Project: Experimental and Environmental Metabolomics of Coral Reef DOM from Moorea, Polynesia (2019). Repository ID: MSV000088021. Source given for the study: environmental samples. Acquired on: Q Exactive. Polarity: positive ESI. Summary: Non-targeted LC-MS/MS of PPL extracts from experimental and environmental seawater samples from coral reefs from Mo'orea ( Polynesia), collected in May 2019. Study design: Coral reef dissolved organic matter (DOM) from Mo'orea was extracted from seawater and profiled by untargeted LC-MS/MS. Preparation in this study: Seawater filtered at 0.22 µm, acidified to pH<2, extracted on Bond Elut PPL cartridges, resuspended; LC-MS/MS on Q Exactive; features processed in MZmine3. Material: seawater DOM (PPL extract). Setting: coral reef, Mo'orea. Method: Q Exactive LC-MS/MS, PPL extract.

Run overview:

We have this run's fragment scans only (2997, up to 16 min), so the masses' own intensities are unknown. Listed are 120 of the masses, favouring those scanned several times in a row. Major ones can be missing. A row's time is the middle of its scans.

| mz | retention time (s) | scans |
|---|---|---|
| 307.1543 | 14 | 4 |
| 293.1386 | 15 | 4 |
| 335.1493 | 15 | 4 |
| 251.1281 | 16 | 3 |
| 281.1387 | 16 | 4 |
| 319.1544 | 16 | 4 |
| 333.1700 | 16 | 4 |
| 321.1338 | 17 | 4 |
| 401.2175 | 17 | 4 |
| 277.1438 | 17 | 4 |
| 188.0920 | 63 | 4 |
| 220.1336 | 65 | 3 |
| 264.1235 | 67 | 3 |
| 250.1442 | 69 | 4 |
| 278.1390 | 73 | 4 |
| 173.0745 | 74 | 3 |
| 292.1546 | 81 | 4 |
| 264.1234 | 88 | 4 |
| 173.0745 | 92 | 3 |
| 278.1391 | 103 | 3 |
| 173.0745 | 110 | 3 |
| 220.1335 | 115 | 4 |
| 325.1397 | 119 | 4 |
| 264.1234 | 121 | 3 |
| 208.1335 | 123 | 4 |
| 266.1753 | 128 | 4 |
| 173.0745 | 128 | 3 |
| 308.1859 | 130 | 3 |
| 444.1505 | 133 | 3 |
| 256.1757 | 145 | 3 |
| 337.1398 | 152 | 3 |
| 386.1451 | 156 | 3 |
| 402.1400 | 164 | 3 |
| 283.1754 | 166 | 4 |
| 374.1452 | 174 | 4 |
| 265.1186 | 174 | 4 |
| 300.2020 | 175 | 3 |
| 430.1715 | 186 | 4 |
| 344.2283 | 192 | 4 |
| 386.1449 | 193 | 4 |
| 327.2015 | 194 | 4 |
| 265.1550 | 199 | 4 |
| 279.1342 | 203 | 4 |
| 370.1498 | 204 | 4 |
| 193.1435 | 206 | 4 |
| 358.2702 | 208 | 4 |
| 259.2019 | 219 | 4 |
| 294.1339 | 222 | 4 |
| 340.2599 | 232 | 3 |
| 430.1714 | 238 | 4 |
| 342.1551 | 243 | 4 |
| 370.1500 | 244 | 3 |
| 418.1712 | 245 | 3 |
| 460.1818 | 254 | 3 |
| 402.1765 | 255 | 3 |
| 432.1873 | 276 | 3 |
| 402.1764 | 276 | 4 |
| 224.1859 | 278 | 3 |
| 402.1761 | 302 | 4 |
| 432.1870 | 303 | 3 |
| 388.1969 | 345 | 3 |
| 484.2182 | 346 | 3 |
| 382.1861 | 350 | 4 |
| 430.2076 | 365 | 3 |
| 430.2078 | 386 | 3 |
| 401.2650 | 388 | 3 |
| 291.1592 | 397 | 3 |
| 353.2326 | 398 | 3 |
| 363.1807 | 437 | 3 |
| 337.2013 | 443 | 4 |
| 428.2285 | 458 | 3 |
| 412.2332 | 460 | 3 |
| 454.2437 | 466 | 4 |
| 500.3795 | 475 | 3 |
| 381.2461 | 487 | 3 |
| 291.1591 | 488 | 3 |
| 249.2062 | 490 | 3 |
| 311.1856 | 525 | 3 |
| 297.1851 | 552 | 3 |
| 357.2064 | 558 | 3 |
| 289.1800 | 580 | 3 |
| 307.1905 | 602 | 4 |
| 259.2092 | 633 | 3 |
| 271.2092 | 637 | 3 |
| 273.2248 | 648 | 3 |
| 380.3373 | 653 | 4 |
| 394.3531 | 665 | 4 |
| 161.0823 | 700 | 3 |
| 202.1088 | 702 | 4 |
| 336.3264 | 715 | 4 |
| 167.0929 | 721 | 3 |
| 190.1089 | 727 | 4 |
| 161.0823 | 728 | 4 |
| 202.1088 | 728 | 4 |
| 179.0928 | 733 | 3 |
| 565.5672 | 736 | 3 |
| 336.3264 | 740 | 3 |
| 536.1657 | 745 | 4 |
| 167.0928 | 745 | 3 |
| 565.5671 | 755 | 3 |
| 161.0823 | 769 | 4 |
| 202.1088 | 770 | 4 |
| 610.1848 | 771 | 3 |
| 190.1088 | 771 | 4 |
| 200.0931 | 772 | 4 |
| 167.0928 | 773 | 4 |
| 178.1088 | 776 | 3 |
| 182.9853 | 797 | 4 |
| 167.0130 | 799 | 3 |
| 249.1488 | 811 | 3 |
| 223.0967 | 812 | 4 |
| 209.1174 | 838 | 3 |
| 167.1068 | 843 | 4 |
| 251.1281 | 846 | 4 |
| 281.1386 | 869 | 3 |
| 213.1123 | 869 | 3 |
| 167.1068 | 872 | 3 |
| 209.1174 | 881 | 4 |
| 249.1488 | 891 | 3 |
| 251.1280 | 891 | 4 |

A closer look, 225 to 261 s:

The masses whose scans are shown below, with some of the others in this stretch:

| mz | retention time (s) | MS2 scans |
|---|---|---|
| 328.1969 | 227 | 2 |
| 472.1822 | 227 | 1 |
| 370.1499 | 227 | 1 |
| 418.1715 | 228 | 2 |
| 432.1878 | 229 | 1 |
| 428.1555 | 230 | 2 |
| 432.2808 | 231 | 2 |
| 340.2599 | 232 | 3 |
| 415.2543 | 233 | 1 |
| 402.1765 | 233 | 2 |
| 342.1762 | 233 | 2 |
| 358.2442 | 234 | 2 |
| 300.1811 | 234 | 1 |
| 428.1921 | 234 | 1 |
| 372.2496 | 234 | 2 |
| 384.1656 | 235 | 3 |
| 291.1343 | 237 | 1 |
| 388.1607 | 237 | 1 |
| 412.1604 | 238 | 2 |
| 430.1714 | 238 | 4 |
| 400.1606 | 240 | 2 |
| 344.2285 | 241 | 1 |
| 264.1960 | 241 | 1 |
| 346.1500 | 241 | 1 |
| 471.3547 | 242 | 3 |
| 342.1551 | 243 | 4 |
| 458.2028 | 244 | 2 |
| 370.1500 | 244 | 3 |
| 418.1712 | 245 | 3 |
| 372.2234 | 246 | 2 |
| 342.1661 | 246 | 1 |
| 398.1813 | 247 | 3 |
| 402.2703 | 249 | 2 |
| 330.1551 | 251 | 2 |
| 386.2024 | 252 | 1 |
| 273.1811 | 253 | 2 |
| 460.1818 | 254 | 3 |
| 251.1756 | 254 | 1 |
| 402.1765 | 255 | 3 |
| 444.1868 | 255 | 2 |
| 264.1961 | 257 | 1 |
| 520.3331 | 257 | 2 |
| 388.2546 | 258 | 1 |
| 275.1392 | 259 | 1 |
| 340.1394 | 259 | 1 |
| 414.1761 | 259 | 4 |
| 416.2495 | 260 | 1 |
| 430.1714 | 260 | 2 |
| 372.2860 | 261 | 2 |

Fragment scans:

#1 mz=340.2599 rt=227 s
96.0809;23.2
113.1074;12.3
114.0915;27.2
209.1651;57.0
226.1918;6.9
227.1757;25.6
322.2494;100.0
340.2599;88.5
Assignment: Likely O=C1CCCCCNC(=O)CCCCCNC(=O)CCCCCN1 (C18H33N3O3, [M+H]+). Likely class: Lactams.
Structure candidates for C18H33N3O3 [M+H]+, most likely first: 0.75 O=C1CCCCCNC(=O)CCCCCNC(=O)CCCCCN1; 0.25 not listed
Fragment ions: m/z 340.2599 C18H34N3O3+ precursor; m/z 322.2494 C18H32N3O2+; m/z 227.1757 C12H23N2O2+; m/z 226.1918 C12H24N3O+; m/z 209.1651 C12H21N2O+; m/z 114.0915 C6H12NO+; m/z 113.1074 C6H13N2+; m/z 96.0809 C6H10N+

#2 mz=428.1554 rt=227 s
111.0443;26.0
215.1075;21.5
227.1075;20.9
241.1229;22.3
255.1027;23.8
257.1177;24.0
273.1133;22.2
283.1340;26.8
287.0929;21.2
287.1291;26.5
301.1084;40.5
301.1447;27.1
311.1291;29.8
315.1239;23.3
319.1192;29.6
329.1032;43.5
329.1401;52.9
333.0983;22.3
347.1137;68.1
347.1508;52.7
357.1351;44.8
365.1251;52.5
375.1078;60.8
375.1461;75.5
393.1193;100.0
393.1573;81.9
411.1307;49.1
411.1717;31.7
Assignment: C19H26NO10+; most likely C19H22O10 as [M+NH4]+. No structure assigned.
Fragment ions: m/z 393.1193 C19H21O9+; m/z 375.1078 C19H19O8+; m/z 347.1137 C18H19O7+; m/z 333.0983 C17H17O7+; m/z 329.1032 C18H17O6+; m/z 315.1239 C18H19O5+; m/z 301.1447 C18H21O4+; m/z 301.1084 C17H17O5+; m/z 287.1291 C17H19O4+; m/z 283.1340 C18H19O3+; m/z 273.1133 C16H17O4+; m/z 257.1177 C16H17O3+; m/z 255.1027 C16H15O3+; m/z 241.1229 C16H17O2+; m/z 227.1075 C15H15O2+; m/z 215.1075 C14H15O2+; m/z 111.0443 C6H7O2+

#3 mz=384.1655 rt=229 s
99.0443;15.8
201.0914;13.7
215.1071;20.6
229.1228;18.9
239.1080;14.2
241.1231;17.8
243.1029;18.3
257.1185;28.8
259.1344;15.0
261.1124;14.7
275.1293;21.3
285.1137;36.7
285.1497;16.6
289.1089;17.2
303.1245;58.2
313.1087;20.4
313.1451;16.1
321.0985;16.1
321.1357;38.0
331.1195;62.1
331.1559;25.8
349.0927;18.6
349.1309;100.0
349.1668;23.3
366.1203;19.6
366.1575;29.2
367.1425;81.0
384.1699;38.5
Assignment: Composition C18H26NO8+; not identified further. This ion alone may not settle the call.

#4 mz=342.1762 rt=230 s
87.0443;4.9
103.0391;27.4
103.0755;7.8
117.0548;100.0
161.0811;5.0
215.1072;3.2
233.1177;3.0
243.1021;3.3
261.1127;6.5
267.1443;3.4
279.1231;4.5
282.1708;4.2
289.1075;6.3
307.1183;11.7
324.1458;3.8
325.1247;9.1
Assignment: Tentatively COC(=O)COCCOCCOCCOCCOCC(=O)O or a related isomer (C13H24O9, [M+NH4]+). Likely class: Carboxylic acids and derivatives.
Structure candidates for C13H24O9 [M+NH4]+, most likely first: 0.24 COC(=O)COCCOCCOCCOCCOCC(=O)O; 0.76 not listed
Fragment ions: m/z 161.0811 C7H13O4+; m/z 117.0548 C5H9O3+; m/z 103.0755 C5H11O2+; m/z 103.0391 C4H7O3+; m/z 87.0443 C4H7O2+

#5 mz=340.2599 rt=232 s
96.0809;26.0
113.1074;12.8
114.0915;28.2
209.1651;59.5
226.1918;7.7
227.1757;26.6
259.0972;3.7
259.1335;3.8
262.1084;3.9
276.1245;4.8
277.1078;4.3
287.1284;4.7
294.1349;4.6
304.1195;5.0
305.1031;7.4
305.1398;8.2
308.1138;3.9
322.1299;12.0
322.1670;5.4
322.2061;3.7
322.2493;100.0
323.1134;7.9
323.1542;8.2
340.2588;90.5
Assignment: [M+H]+ of C18H33N3O3; best candidate, uncertain: O=C1CCCCCNC(=O)CCCCCNC(=O)CCCCCN1. Likely class: Lactams.
Structure candidates, most likely first: 0.68 O=C1CCCCCNC(=O)CCCCCNC(=O)CCCCCN1 as [M+H]+; 0.03 6-[6-(6-aminohexanoylamino)hexanoylamino]hexanoic acid, NCCCCCC(=O)NCCCCCC(=O)NCCCCCC(=O)O as [M+H-H2O]+; 0.29 not listed
Fragment ions: m/z 340.2588 C18H34N3O3+ precursor; m/z 322.2493 C18H32N3O2+; m/z 227.1757 C12H23N2O2+; m/z 226.1918 C12H24N3O+; m/z 209.1651 C12H21N2O+; m/z 114.0915 C6H12NO+; m/z 113.1074 C6H13N2+; m/z 96.0809 C6H10N+

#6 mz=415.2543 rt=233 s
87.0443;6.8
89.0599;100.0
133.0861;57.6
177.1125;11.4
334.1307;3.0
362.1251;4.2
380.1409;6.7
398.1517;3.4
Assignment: Likely Nonaethylene glycol, OCCOCCOCCOCCOCCOCCOCCOCCOCCO (C18H38O10, [M+H]+). Likely class: Organooxygen compounds.
Structure candidates for C18H38O10 [M+H]+, most likely first: 0.89 Nonaethylene glycol, OCCOCCOCCOCCOCCOCCOCCOCCOCCO; 0.11 not listed
Fragment ions: m/z 177.1125 C8H17O4+ (*CCOCCOCCOCCO); m/z 89.0599 C4H9O2+ (*CCOCCO); m/z 87.0443 C4H7O2+

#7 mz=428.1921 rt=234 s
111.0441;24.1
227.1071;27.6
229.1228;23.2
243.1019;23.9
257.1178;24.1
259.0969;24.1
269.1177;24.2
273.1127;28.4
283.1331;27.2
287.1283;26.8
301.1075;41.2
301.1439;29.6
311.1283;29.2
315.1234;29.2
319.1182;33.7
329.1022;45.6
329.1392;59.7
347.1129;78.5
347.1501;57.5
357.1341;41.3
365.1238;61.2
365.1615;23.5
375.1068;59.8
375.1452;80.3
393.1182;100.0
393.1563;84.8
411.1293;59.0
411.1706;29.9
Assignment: C20H30NO9+; most likely C20H26O9 as [M+NH4]+. No structure assigned.
Fragment ions: m/z 375.1452 C20H23O7+; m/z 365.1238 C18H21O8+; m/z 357.1341 C20H21O6+; m/z 347.1501 C19H23O6+; m/z 347.1129 C18H19O7+; m/z 329.1392 C19H21O5+; m/z 329.1022 C18H17O6+; m/z 319.1182 C17H19O6+; m/z 315.1234 C18H19O5+; m/z 311.1283 C19H19O4+; m/z 301.1439 C18H21O4+; m/z 301.1075 C17H17O5+; m/z 287.1283 C17H19O4+; m/z 283.1331 C18H19O3+; m/z 269.1177 C17H17O3+; m/z 229.1228 C15H17O2+; m/z 227.1071 C15H15O2+; m/z 111.0441 C6H7O2+

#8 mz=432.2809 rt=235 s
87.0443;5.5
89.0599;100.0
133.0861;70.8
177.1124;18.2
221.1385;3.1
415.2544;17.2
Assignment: Appears at about the same time as scan 6, and the two masses fit one molecule, C18H38O10, as [M+H]+ there and [M+NH4]+ here. Likely Nonaethylene glycol, OCCOCCOCCOCCOCCOCCOCCOCCOCCO (C18H38O10, [M+NH4]+). Likely class: Organooxygen compounds.
Structure candidates for C18H38O10 [M+NH4]+, most likely first: 0.88 Nonaethylene glycol, OCCOCCOCCOCCOCCOCCOCCOCCOCCO; 0.12 not listed
Fragment ions: m/z 415.2544 C18H39O10+; m/z 177.1124 C8H17O4+ (*CCOCCOCCOCCO); m/z 89.0599 C4H9O2+ (*CCOCCO); m/z 87.0443 C4H7O2+

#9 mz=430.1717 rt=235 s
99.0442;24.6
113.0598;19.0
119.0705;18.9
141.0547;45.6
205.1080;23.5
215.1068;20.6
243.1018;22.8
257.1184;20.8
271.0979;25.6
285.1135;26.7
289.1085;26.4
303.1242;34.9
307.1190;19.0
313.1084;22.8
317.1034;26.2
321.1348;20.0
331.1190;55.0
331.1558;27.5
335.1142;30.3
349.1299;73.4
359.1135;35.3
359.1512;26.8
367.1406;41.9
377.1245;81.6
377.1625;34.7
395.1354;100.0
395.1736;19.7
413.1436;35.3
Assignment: C19H28NO10+; most likely C19H24O10 as [M+NH4]+. No structure assigned.

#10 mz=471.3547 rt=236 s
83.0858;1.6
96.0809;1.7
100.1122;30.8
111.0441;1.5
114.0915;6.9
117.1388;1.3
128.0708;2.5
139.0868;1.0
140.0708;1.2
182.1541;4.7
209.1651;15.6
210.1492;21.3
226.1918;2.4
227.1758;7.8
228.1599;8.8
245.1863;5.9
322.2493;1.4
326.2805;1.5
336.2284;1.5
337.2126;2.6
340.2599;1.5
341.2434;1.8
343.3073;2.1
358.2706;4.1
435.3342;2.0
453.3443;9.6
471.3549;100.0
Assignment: Tentatively NCCCCCCNC(=O)CCCCC(=O)NCCCCCCNC(=O)CCCCC(=O)O or a related isomer (C24H46N4O5, [M+H]+).
Structure candidates for C24H46N4O5 [M+H]+, most likely first: 0.39 NCCCCCCNC(=O)CCCCC(=O)NCCCCCCNC(=O)CCCCC(=O)O; 0.61 not listed
Fragment ions: m/z 471.3549 C24H47N4O5+ precursor; m/z 453.3443 C24H45N4O4+; m/z 435.3342 C24H43N4O3+; m/z 358.2706 C18H36N3O4+; m/z 343.3073 C18H39N4O2+; m/z 341.2434 C18H33N2O4+; m/z 340.2599 C18H34N3O3+; m/z 326.2805 C18H36N3O2+; m/z 322.2493 C18H32N3O2+; m/z 245.1863 C12H25N2O3+; m/z 228.1599 C12H22NO3+; m/z 227.1758 C12H23N2O2+; m/z 226.1918 C12H24N3O+; m/z 210.1492 C12H20NO2+; m/z 209.1651 C12H21N2O+; m/z 182.1541 C11H20NO+; m/z 128.0708 C6H10NO2+; m/z 117.1388 C6H17N2+; m/z 114.0915 C6H12NO+; m/z 111.0441 C6H7O2+; m/z 100.1122 C6H14N+; m/z 96.0809 C6H10N+; m/z 83.0858 C6H11+

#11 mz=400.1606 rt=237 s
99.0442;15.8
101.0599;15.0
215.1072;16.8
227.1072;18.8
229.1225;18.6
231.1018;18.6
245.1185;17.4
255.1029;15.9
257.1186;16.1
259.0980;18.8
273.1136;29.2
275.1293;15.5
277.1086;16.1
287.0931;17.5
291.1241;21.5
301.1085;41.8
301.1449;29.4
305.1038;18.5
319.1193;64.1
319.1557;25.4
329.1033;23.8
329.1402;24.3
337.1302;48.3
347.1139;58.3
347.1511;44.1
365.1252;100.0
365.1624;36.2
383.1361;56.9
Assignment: C18H26NO9+; most likely C18H22O9 as [M+NH4]+. No structure assigned.

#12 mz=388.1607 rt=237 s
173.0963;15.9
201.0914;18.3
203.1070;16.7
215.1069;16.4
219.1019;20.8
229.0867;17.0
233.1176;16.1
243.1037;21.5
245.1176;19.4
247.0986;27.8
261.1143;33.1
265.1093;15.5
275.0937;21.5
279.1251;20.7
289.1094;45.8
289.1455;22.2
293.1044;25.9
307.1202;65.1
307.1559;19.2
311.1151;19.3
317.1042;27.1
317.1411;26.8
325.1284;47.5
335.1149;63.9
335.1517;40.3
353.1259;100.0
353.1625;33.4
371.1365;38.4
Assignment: Composition C17H26NO9+; not identified further. This scan alone may not settle the call.

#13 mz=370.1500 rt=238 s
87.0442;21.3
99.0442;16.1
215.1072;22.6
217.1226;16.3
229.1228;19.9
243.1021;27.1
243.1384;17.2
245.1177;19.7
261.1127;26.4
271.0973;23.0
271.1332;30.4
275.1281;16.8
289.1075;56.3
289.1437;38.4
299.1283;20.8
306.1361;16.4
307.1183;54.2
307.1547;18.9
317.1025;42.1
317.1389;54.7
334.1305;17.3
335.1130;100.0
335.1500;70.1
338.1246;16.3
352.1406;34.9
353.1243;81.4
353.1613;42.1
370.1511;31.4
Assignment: C17H24NO8+; most likely C17H20O8 as [M+NH4]+. No structure assigned.
Fragment ions: m/z 370.1511 C17H24NO8+ precursor; m/z 353.1243 C17H21O8+; m/z 338.1246 C16H20NO7+; m/z 335.1130 C17H19O7+; m/z 317.1025 C17H17O6+; m/z 307.1183 C16H19O6+; m/z 289.1075 C16H17O5+; m/z 275.1281 C16H19O4+; m/z 271.0973 C16H15O4+; m/z 261.1127 C15H17O4+; m/z 245.1177 C15H17O3+; m/z 243.1384 C16H19O2+; m/z 243.1021 C15H15O3+; m/z 229.1228 C15H17O2+; m/z 217.1226 C14H17O2+; m/z 215.1072 C14H15O2+; m/z 99.0442 C5H7O2+; m/z 87.0442 C4H7O2+

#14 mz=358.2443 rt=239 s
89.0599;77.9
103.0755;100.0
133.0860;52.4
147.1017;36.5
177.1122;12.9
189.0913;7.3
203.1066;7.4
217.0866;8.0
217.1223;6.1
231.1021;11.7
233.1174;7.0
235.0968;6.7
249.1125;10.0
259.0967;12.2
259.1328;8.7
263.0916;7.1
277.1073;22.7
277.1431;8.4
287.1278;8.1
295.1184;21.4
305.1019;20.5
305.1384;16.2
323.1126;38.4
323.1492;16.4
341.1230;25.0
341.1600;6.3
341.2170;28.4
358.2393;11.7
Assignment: Tentatively COCCOCCOCCOCCOCCOCCOCCO or a related isomer (C15H32O8, [M+NH4]+). Likely class: Organooxygen compounds.
Structure candidates for C15H32O8 [M+NH4]+, most likely first: 0.40 COCCOCCOCCOCCOCCOCCOCCO; 0.60 not listed
Fragment ions: m/z 341.2170 C15H33O8+; m/z 189.0913 C12H13O2+; m/z 177.1122 C8H17O4+; m/z 147.1017 C7H15O3+; m/z 103.0755 C5H11O2+; m/z 89.0599 C4H9O2+

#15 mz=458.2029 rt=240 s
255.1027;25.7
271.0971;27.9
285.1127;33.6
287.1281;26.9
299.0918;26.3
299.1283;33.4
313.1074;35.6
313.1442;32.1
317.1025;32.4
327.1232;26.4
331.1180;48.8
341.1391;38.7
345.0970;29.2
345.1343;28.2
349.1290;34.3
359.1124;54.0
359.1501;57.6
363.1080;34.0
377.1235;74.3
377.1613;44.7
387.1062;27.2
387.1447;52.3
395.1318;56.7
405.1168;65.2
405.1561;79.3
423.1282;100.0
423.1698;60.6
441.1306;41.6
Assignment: C21H32NO10+; most likely C21H28O10 as [M+NH4]+. No structure assigned.
Fragment ions: m/z 405.1561 C21H25O8+; m/z 387.1447 C21H23O7+; m/z 377.1235 C19H21O8+; m/z 363.1080 C18H19O8+; m/z 359.1501 C20H23O6+; m/z 359.1124 C19H19O7+; m/z 349.1290 C18H21O7+; m/z 345.1343 C19H21O6+; m/z 345.0970 C18H17O7+; m/z 341.1391 C20H21O5+; m/z 331.1180 C18H19O6+; m/z 327.1232 C19H19O5+; m/z 313.1442 C19H21O4+; m/z 313.1074 C18H17O5+; m/z 299.1283 C18H19O4+

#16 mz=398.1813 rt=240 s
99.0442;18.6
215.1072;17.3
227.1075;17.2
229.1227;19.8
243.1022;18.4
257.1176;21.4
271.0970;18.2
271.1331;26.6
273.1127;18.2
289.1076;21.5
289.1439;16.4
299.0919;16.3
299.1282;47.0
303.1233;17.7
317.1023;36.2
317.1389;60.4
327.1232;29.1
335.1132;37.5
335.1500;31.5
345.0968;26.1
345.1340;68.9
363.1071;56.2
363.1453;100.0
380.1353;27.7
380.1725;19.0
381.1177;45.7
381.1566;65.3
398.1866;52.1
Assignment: Losses from the precursor: H2O + NH3 to 363.1453. Fragments with one fitting formula: 99.0442 C5H7O2+.

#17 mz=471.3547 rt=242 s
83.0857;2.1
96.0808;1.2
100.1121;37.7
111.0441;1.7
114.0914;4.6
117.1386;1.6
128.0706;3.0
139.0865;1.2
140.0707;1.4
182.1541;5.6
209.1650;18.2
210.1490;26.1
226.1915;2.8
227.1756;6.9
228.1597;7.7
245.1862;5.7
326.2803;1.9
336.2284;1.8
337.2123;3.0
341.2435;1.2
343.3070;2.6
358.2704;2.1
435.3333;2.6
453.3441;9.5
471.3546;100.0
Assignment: Tentatively NCCCCCCNC(=O)CCCCC(=O)NCCCCCCNC(=O)CCCCC(=O)O or a related isomer (C24H46N4O5, [M+H]+).
Structure candidates for C24H46N4O5 [M+H]+, most likely first: 0.40 NCCCCCCNC(=O)CCCCC(=O)NCCCCCCNC(=O)CCCCC(=O)O; 0.60 not listed
Fragment ions: m/z 471.3546 C24H47N4O5+ precursor; m/z 453.3441 C24H45N4O4+; m/z 435.3333 C24H43N4O3+; m/z 358.2704 C18H36N3O4+; m/z 343.3070 C18H39N4O2+; m/z 326.2803 C18H36N3O2+; m/z 245.1862 C12H25N2O3+; m/z 228.1597 C12H22NO3+; m/z 227.1756 C12H23N2O2+; m/z 226.1915 C12H24N3O+; m/z 210.1490 C12H20NO2+; m/z 209.1650 C12H21N2O+; m/z 182.1541 C11H20NO+; m/z 128.0706 C6H10NO2+; m/z 117.1386 C6H17N2+; m/z 114.0914 C6H12NO+; m/z 111.0441 C6H7O2+; m/z 100.1121 C6H14N+; m/z 83.0857 C6H11+

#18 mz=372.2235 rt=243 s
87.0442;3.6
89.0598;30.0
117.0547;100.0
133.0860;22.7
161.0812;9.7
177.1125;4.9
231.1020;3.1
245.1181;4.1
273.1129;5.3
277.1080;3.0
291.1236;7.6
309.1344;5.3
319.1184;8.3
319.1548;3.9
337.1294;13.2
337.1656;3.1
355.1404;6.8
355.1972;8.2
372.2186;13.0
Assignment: Tentatively COC(=O)COCCOCCOCCOCCOCCOCCO or a related isomer (C15H30O9, [M+NH4]+). Likely class: Carboxylic acids and derivatives.
Structure candidates for C15H30O9 [M+NH4]+, most likely first: 0.17 COC(=O)COCCOCCOCCOCCOCCOCCO; 0.04 O=C(O)CCOCCOCCOCCOCCOCCOCCO; 0.79 not listed
Fragment ions: m/z 355.1972 C15H31O9+; m/z 177.1125 C8H17O4+; m/z 161.0812 C7H13O4+; m/z 117.0547 C5H9O3+; m/z 89.0598 C4H9O2+

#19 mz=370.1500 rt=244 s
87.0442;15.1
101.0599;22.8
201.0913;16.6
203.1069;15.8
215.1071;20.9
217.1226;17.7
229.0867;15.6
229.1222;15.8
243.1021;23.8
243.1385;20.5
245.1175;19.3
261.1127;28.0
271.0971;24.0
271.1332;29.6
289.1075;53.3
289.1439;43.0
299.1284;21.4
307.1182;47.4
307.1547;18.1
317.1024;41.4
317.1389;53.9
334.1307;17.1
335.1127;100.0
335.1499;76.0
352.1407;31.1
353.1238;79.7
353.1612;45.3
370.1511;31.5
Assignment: C17H24NO8+; most likely C17H20O8 as [M+NH4]+. No structure assigned.
Fragment ions: m/z 370.1511 C17H24NO8+ precursor; m/z 353.1238 C17H21O8+; m/z 335.1127 C17H19O7+; m/z 317.1024 C17H17O6+; m/z 307.1182 C16H19O6+; m/z 289.1075 C16H17O5+; m/z 271.0971 C16H15O4+; m/z 261.1127 C15H17O4+; m/z 245.1175 C15H17O3+; m/z 243.1385 C16H19O2+; m/z 243.1021 C15H15O3+; m/z 229.1222 C15H17O2+; m/z 229.0867 C14H13O3+; m/z 217.1226 C14H17O2+; m/z 215.1071 C14H15O2+; m/z 203.1069 C13H15O2+; m/z 201.0913 C13H13O2+; m/z 101.0599 C5H9O2+; m/z 87.0442 C4H7O2+

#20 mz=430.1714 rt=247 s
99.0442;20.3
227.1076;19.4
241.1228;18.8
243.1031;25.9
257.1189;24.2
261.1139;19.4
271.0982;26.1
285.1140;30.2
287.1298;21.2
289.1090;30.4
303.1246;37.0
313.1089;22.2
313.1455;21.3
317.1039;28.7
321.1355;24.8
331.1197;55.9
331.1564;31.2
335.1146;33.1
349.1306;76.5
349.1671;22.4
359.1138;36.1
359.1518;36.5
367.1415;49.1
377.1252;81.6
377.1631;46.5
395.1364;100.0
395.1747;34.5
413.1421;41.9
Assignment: Composition C19H28NO10+; not identified further. This scan alone may not settle the call.

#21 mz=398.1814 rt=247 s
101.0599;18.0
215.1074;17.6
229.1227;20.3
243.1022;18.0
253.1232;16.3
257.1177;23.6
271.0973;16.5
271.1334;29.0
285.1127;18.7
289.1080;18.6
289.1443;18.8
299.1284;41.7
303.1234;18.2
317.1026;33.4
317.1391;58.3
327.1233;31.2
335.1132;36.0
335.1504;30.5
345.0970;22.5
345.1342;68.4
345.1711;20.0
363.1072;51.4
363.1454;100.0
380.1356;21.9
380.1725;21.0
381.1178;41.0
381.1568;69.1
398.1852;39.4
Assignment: C19H28NO8+; most likely C19H24O8 as [M+NH4]+. No structure assigned.
Fragment ions: m/z 398.1852 C19H28NO8+ precursor; m/z 345.1342 C19H21O6+; m/z 335.1504 C18H23O6+; m/z 335.1132 C17H19O7+; m/z 327.1233 C19H19O5+; m/z 317.1391 C18H21O5+; m/z 317.1026 C17H17O6+; m/z 303.1234 C17H19O5+; m/z 299.1284 C18H19O4+; m/z 289.1443 C17H21O4+; m/z 289.1080 C16H17O5+; m/z 285.1127 C17H17O4+; m/z 271.1334 C17H19O3+; m/z 271.0973 C16H15O4+; m/z 257.1177 C16H17O3+; m/z 253.1232 C17H17O2+; m/z 229.1227 C15H17O2+; m/z 215.1074 C14H15O2+; m/z 101.0599 C5H9O2+

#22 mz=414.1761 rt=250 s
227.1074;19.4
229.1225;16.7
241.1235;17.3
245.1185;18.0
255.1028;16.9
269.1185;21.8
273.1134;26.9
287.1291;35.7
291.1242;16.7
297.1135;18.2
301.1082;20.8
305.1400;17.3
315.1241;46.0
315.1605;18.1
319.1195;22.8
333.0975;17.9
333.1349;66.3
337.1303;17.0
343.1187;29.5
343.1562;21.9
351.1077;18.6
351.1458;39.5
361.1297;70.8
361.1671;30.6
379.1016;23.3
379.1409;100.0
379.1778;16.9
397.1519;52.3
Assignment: C19H28NO9+; most likely C19H24O9 as [M+NH4]+. No structure assigned.

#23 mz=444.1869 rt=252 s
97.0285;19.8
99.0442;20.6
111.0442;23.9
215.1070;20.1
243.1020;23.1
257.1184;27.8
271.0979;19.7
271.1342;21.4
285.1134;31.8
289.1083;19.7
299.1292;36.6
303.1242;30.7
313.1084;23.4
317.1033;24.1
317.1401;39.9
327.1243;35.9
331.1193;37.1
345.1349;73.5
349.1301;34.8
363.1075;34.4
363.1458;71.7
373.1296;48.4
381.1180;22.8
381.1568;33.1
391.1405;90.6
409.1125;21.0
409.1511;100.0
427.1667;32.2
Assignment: C20H30NO10+; most likely C20H26O10 as [M+NH4]+. No structure assigned.

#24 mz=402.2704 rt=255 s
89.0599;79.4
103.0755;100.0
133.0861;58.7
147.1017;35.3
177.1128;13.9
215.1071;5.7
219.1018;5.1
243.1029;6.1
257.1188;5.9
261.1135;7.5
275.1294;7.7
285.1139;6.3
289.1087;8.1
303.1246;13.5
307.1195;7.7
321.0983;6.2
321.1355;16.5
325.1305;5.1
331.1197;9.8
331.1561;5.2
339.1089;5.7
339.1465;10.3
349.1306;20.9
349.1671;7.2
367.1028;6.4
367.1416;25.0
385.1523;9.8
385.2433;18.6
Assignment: Tentatively COCCOCCOCCOCCOCCOCCOCCOCCO or a related isomer (C17H36O9, [M+NH4]+).
Structure candidates for C17H36O9 [M+NH4]+, most likely first: 0.35 COCCOCCOCCOCCOCCOCCOCCOCCO; 0.65 not listed
Fragment ions: m/z 385.2433 C17H37O9+; m/z 219.1018 C13H15O3+; m/z 215.1071 C14H15O2+; m/z 177.1128 C8H17O4+; m/z 147.1017 C7H15O3+; m/z 103.0755 C5H11O2+; m/z 89.0599 C4H9O2+

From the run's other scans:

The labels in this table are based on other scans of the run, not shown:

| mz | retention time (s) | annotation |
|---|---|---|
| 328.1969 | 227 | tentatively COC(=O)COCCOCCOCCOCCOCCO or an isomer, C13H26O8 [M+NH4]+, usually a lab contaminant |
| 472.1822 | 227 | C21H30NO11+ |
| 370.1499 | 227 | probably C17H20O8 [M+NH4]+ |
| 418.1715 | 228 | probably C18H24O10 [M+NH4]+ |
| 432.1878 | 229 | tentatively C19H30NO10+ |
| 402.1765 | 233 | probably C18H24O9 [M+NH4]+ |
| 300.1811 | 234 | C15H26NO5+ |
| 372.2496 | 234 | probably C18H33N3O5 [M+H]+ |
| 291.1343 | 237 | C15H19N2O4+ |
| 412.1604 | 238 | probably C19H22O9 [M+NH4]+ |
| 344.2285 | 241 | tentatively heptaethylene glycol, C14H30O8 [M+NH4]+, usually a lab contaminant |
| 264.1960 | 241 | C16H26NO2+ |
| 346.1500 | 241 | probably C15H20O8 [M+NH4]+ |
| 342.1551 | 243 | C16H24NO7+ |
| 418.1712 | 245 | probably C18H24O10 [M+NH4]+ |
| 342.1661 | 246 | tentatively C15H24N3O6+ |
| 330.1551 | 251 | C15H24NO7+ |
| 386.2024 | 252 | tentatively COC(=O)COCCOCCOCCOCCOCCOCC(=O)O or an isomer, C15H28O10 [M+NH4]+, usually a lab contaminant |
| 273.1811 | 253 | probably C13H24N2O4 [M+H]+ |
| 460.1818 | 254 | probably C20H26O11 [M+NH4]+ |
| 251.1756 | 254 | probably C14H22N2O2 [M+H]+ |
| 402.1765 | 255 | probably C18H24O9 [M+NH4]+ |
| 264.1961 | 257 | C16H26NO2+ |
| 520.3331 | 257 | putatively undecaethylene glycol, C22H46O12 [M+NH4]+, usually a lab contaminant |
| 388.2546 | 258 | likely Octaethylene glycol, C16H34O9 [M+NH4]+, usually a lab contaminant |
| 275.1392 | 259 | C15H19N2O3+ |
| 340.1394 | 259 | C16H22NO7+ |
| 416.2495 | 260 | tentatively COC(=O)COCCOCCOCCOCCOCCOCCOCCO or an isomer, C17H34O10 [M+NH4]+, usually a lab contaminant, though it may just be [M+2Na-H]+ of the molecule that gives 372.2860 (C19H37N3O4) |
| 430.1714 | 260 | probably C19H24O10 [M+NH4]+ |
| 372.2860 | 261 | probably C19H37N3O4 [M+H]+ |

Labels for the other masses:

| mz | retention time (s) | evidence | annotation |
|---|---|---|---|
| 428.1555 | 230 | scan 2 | probably C19H22O10 [M+NH4]+ |
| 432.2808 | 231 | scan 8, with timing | probably [M+NH4]+ of the molecule that gives 415.2543 (likely Nonaethylene glycol), usually a lab contaminant |
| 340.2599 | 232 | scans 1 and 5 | likely O=C1CCCCCNC(=O)CCCCCNC(=O)CCCCCN1, C18H33N3O3 [M+H]+, usually a lab contaminant |
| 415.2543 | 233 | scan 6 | likely Nonaethylene glycol, C18H38O10 [M+H]+, usually a lab contaminant |
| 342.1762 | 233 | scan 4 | tentatively COC(=O)COCCOCCOCCOCCOCC(=O)O or an isomer, C13H24O9 [M+NH4]+, usually a lab contaminant |
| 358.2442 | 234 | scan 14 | tentatively COCCOCCOCCOCCOCCOCCOCCO or an isomer, C15H32O8 [M+NH4]+, usually a lab contaminant |
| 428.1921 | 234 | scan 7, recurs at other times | probably C20H26O9 [M+NH4]+ (perhaps background, or a peak's tail) |
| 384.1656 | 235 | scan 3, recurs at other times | probably C18H26NO8+ (perhaps background, or a peak's tail) |
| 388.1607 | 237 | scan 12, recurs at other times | probably C17H26NO9+ (perhaps background, or a peak's tail) |
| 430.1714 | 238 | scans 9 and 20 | probably C19H24O10 [M+NH4]+ |
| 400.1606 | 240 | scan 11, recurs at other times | probably C18H22O9 [M+NH4]+ (perhaps background, or a peak's tail) |
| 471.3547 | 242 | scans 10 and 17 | tentatively NCCCCCCNC(=O)CCCCC(=O)NCCCCCCNC(=O)CCCCC(=O)O or an isomer, C24H46N4O5 [M+H]+, usually a lab contaminant |
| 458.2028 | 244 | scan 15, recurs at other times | probably C21H28O10 [M+NH4]+ (perhaps background, or a peak's tail) |
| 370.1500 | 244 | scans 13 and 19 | probably C17H20O8 [M+NH4]+ |
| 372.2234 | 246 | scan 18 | tentatively COC(=O)COCCOCCOCCOCCOCCOCCO or an isomer, C15H30O9 [M+NH4]+, usually a lab contaminant |
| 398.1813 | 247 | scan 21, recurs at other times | probably C19H24O8 [M+NH4]+ (perhaps background, or a peak's tail) |
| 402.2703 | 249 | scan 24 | tentatively COCCOCCOCCOCCOCCOCCOCCOCCO or an isomer, C17H36O9 [M+NH4]+, usually a lab contaminant |
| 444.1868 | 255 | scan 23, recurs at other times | probably C20H26O10 [M+NH4]+ (perhaps background, or a peak's tail) |
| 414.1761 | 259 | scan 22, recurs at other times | probably C19H24O9 [M+NH4]+ (perhaps background, or a peak's tail) |

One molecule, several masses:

- At 233 s, 2 masses probably come from one molecule, likely Nonaethylene glycol (C18H38O10), usually a lab contaminant: 415.2543 [M+H]+ and 432.2808 [M+NH4]+.